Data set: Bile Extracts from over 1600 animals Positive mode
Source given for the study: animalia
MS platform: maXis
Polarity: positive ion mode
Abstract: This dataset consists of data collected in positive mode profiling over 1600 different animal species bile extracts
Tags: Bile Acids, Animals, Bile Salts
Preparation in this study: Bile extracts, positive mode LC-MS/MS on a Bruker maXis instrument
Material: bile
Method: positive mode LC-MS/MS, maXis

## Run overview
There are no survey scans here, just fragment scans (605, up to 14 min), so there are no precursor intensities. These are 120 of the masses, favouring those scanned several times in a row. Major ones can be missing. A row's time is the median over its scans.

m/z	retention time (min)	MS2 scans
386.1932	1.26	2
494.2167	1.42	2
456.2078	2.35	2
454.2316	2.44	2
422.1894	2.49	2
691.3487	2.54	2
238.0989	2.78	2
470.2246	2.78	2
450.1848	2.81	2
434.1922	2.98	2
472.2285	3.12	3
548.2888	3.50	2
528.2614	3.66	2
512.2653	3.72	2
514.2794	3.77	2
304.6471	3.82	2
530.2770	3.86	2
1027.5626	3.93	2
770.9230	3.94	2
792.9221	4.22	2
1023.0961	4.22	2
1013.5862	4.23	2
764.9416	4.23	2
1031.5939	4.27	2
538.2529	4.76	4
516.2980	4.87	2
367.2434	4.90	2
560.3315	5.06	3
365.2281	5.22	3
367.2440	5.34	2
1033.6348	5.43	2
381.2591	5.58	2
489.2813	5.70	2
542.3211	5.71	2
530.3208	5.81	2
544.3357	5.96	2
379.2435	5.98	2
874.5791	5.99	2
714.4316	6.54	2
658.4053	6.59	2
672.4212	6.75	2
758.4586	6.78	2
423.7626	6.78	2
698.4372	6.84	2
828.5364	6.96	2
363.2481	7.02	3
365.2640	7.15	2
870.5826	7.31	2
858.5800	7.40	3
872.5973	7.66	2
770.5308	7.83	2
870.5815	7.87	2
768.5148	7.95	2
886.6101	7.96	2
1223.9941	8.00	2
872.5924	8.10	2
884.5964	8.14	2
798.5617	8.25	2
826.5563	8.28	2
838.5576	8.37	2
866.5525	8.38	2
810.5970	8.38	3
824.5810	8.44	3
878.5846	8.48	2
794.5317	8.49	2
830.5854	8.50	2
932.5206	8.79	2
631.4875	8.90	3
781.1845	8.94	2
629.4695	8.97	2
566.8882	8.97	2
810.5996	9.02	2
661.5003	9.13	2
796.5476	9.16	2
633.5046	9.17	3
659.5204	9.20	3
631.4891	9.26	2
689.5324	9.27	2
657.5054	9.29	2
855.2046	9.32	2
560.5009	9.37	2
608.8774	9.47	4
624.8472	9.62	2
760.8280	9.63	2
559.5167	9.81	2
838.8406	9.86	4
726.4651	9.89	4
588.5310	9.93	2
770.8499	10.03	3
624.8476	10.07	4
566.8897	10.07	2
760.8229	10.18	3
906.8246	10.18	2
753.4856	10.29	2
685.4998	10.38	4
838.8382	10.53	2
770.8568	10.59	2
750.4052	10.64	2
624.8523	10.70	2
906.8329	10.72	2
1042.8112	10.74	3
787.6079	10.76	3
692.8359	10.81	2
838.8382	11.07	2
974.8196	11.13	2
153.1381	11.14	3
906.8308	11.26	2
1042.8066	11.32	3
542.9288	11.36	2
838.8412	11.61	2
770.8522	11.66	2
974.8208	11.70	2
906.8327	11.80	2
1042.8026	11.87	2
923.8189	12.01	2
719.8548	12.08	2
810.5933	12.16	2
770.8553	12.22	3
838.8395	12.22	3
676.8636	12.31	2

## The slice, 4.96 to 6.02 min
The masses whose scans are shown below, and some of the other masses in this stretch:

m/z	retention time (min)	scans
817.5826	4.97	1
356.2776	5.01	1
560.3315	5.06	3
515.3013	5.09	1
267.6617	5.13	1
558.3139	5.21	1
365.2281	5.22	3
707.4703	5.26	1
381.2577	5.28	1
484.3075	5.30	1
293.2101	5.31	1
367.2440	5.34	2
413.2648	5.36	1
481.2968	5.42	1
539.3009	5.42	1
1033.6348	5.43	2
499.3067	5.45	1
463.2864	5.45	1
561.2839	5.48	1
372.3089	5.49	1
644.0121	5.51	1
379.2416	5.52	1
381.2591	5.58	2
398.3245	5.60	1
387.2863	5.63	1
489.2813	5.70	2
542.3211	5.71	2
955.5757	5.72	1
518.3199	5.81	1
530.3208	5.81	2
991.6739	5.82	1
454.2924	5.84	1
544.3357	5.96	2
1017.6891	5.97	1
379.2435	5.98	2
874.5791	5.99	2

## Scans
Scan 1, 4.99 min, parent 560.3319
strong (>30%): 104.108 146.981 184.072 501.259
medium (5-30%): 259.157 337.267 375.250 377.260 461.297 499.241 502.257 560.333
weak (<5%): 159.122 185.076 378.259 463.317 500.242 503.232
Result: Likely formula C26H52NO8P ([M+Na]+, ion C26H52NNaO8P+). Class: Glycerophospholipids.
Fragment ions: 560.333 C26H52NNaO8P+ precursor | 502.257 C22H42NNaO8P+ | 501.259 C23H43NaO8P+ | 146.981 C2H5NaO4P+ | 104.108 C5H14NO+

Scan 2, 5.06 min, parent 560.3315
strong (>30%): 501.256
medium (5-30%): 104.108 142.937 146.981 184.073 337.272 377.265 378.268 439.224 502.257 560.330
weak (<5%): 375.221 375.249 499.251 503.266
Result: Likely formula C26H52NO8P ([M+Na]+, ion C26H52NNaO8P+). Class: Glycerophospholipids.
Fragment ions: 560.330 C26H52NNaO8P+ precursor | 501.256 C23H43NaO8P+ | 146.981 C2H5NaO4P+ | 104.108 C5H14NO+

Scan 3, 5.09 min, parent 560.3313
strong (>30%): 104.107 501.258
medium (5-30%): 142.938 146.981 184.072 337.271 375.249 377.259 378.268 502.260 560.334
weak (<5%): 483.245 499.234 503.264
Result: Likely formula C26H52NO8P ([M+Na]+, ion C26H52NNaO8P+). Class: Glycerophospholipids.
Fragment ions: 560.334 C26H52NNaO8P+ precursor | 501.258 C23H43NaO8P+ | 146.981 C2H5NaO4P+ | 104.107 C5H14NO+

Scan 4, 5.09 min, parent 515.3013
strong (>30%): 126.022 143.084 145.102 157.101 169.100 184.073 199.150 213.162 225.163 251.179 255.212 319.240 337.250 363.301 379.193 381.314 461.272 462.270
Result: Losses from the precursor: 3 H2O to 461.272. No formula scored well. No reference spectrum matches.

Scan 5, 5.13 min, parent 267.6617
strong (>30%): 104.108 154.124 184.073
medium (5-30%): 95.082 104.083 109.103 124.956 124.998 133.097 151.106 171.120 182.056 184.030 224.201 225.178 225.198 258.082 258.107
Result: No formula scored well. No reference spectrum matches.

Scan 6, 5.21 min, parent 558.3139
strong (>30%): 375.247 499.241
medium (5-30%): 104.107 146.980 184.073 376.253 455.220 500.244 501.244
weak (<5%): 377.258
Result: [M+Na]+ of PC 18:1, C26H50NO8P.
Fragment ions: 499.241 C23H41NaO8P+ | 146.980 C2H5NaO4P+ | 104.107 C5H14NO+

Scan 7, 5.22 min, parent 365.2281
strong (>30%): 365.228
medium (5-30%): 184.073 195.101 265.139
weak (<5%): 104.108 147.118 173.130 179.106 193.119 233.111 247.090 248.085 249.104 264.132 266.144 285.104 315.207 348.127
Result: By mass alone: 104.108 C5H14NO+. No formula scored well. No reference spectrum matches.

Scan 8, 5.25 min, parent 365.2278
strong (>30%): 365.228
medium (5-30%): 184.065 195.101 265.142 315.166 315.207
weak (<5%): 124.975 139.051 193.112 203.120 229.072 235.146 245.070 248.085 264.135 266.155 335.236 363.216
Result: Best ion formula, uncertain: C19H34NaO5+. Another ion of the same compound would help confirm this.

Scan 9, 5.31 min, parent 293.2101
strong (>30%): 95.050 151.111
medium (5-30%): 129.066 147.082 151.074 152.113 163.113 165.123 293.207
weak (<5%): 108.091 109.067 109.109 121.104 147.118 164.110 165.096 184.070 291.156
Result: Best ion formula, uncertain: C18H29O3+. A better scan would help confirm this.
Fragment ions: 163.113 C11H15O+ | 151.111 C10H15O+ | 151.074 C9H11O2+ | 147.118 C11H15+ | 147.082 C10H11O+ | 95.050 C6H7O+

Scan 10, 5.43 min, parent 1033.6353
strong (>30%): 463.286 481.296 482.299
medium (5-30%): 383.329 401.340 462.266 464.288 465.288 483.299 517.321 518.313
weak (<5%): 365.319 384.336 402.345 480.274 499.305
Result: Best ion formula, uncertain: C54H97O14S2+. Class: Steroids and steroid derivatives.

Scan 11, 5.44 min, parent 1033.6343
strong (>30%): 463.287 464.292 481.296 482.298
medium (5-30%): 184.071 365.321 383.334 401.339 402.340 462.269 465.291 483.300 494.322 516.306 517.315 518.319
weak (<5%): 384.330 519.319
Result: Likely formula C27H48O7S ([2M+H]+, ion C54H97O14S2+). Class: Steroids and steroid derivatives. Another ion of the same compound would help confirm this.
Fragment ions: 401.339 C27H45O2+

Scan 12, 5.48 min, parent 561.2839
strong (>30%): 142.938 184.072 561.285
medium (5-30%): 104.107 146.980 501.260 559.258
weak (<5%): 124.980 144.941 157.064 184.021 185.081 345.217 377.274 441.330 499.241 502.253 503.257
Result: Losses from the precursor: C2H4O2 to 501.260. By mass alone: 104.107 C5H14NO+. No formula scored well. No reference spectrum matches.

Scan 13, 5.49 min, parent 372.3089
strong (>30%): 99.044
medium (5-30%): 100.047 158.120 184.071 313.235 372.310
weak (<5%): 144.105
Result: Ion formula C21H42NO4+; adduct and structure open. A better scan would help confirm this.
Fragment ions: 372.310 C21H42NO4+ precursor | 313.235 C18H33O4+ | 99.044 C5H7O2+

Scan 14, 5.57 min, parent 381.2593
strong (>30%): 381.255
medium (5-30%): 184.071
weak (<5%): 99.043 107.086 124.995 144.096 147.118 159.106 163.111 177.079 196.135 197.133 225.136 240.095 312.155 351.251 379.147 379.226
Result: Losses from the precursor: CH2O to 351.251. By mass alone: 107.086 C8H11+. No formula scored well. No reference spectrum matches.

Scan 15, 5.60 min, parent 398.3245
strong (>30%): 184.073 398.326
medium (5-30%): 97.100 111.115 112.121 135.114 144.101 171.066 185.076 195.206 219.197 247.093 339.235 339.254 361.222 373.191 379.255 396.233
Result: By mass alone: 111.115 C8H15+, 97.100 C7H13+. No formula scored well. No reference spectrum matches.

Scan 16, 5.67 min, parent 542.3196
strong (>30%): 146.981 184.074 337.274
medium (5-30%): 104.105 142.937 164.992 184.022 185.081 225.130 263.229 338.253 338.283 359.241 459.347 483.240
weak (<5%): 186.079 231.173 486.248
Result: A weak lead: LPC 20:5, C28H48NO7P, [M+H]+. A better scan would help confirm this.
Fragment ions: 337.274 C21H37O3+ | 231.173 C16H23O+ | 185.081 C9H13O4+

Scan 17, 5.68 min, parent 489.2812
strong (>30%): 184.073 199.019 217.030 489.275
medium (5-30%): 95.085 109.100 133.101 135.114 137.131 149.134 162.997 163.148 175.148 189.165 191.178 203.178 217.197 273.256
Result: By mass alone: 163.148 C12H19+, 149.134 C11H17+, 133.101 C10H13+. Tentative formulas, best first: C26H42NaO7+ 0.13. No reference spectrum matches.

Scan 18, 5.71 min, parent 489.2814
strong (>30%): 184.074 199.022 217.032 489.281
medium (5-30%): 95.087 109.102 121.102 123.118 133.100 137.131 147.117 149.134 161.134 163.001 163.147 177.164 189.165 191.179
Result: By mass alone: 149.134 C11H17+, 123.118 C9H15+, 121.102 C9H13+, 109.102 C8H13+, 95.087 C7H11+. Tentative formulas, best first: C28H41O7+ 0.25. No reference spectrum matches.

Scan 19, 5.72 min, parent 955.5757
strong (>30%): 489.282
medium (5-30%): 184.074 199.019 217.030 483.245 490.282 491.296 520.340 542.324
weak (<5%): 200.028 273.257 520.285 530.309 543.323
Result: Best ion formula, uncertain: C46H89N2O14P2+. A better scan would help confirm this.
Fragment ions: 542.324 C28H49NO7P+

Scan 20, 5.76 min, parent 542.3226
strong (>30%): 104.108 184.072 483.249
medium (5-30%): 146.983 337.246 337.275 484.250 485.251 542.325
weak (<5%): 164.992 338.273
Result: Likely formula C26H50NO7P ([M+Na]+, ion C26H50NNaO7P+). Class: Glycerophospholipids.
Fragment ions: 542.325 C26H50NNaO7P+ precursor | 483.249 C23H41NaO7P+ | 337.275 C21H37O3+ | 104.108 C5H14NO+

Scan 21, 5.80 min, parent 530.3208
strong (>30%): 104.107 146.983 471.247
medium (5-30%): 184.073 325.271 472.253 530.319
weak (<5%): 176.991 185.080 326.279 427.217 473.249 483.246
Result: A weak lead: LPC 17:1, C25H50NO7P, [M+Na]+.
Fragment ions: 530.319 C25H50NNaO7P+ precursor | 471.247 C22H41NaO7P+ | 427.217 C20H37NaO6P+ | 104.107 C5H14NO+

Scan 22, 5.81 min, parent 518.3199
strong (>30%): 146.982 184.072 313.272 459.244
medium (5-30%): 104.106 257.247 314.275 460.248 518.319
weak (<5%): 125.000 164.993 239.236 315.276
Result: A weak lead: LPC 16:0, C24H50NO7P, [M+Na]+.
Fragment ions: 518.319 C24H50NNaO7P+ precursor | 459.244 C21H41NaO7P+ | 313.272 C19H37O3+ | 257.247 C16H33O2+ | 239.236 C16H31O+ | 146.982 C2H5NaO4P+ | 104.106 C5H14NO+

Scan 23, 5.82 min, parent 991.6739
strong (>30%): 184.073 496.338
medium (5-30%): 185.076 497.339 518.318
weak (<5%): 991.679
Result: Comes out with scan 22, and together they fit one molecule, C24H50NO7P, as [M+Na]+ there and [2M+H]+ here. That would make the ion C48H101N2O14P2+.

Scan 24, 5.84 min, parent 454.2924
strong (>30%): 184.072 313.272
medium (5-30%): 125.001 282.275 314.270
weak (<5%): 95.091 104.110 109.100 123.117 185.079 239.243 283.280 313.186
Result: Ion formula C21H45NO7P+; adduct and structure open. Class: Glycerophospholipids.
Fragment ions: 314.270 C18H36NO3+ | 313.272 C19H37O3+ | 185.079 C9H13O4+ | 125.001 C2H6O4P+

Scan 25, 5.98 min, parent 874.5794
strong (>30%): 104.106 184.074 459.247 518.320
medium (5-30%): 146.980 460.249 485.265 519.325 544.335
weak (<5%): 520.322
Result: Best ion formula, uncertain: C46H85NO12P+.

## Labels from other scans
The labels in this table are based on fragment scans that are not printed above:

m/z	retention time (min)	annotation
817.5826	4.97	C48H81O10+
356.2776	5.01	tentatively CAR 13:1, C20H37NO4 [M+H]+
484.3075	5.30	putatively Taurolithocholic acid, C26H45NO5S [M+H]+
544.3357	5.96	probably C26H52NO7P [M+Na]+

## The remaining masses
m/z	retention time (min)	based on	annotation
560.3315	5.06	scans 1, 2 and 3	probably C26H52NO8P [M+Na]+
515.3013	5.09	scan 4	unassigned
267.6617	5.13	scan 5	unassigned
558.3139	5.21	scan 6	PC 18:1, C26H50NO8P [M+Na]+
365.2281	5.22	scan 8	tentatively C19H34NaO5+
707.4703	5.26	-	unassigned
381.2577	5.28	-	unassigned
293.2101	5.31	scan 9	tentatively C18H29O3+
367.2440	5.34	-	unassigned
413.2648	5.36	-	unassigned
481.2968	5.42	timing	probably [M+H-2H2O]+ of the molecule that gives 1033.6348 (C27H48O7S)
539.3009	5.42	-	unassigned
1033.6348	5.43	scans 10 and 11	probably C27H48O7S [2M+H]+
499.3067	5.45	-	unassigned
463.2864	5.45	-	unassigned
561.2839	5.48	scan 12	unassigned
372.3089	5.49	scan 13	probably C21H42NO4+
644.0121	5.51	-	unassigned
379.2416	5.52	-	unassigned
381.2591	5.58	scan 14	unassigned
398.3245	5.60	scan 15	unassigned
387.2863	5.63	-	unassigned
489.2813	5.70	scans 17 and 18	unassigned
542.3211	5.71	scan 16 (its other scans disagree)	tentatively LPC 20:5, C28H48NO7P [M+H]+
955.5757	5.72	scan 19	tentatively C46H89N2O14P2+
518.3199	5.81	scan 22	tentatively LPC 16:0, C24H50NO7P [M+Na]+
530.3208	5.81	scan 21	tentatively LPC 17:1, C25H50NO7P [M+Na]+, often an added standard
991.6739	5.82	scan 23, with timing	probably [2M+H]+ of the molecule that gives 518.3199 (tentatively LPC 16:0)
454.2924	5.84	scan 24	C21H45NO7P+
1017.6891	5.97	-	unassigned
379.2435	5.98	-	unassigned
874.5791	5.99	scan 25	tentatively C46H85NO12P+

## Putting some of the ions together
- At 5.43 min, 2 masses probably come from one molecule, C27H48O7S: 1033.6348 [2M+H]+ and 481.2968 [M+H-2H2O]+.
- At 5.81 min, 2 masses probably come from one molecule, tentatively LPC 16:0 (C24H50NO7P): 518.3199 [M+Na]+ and 991.6739 [2M+H]+.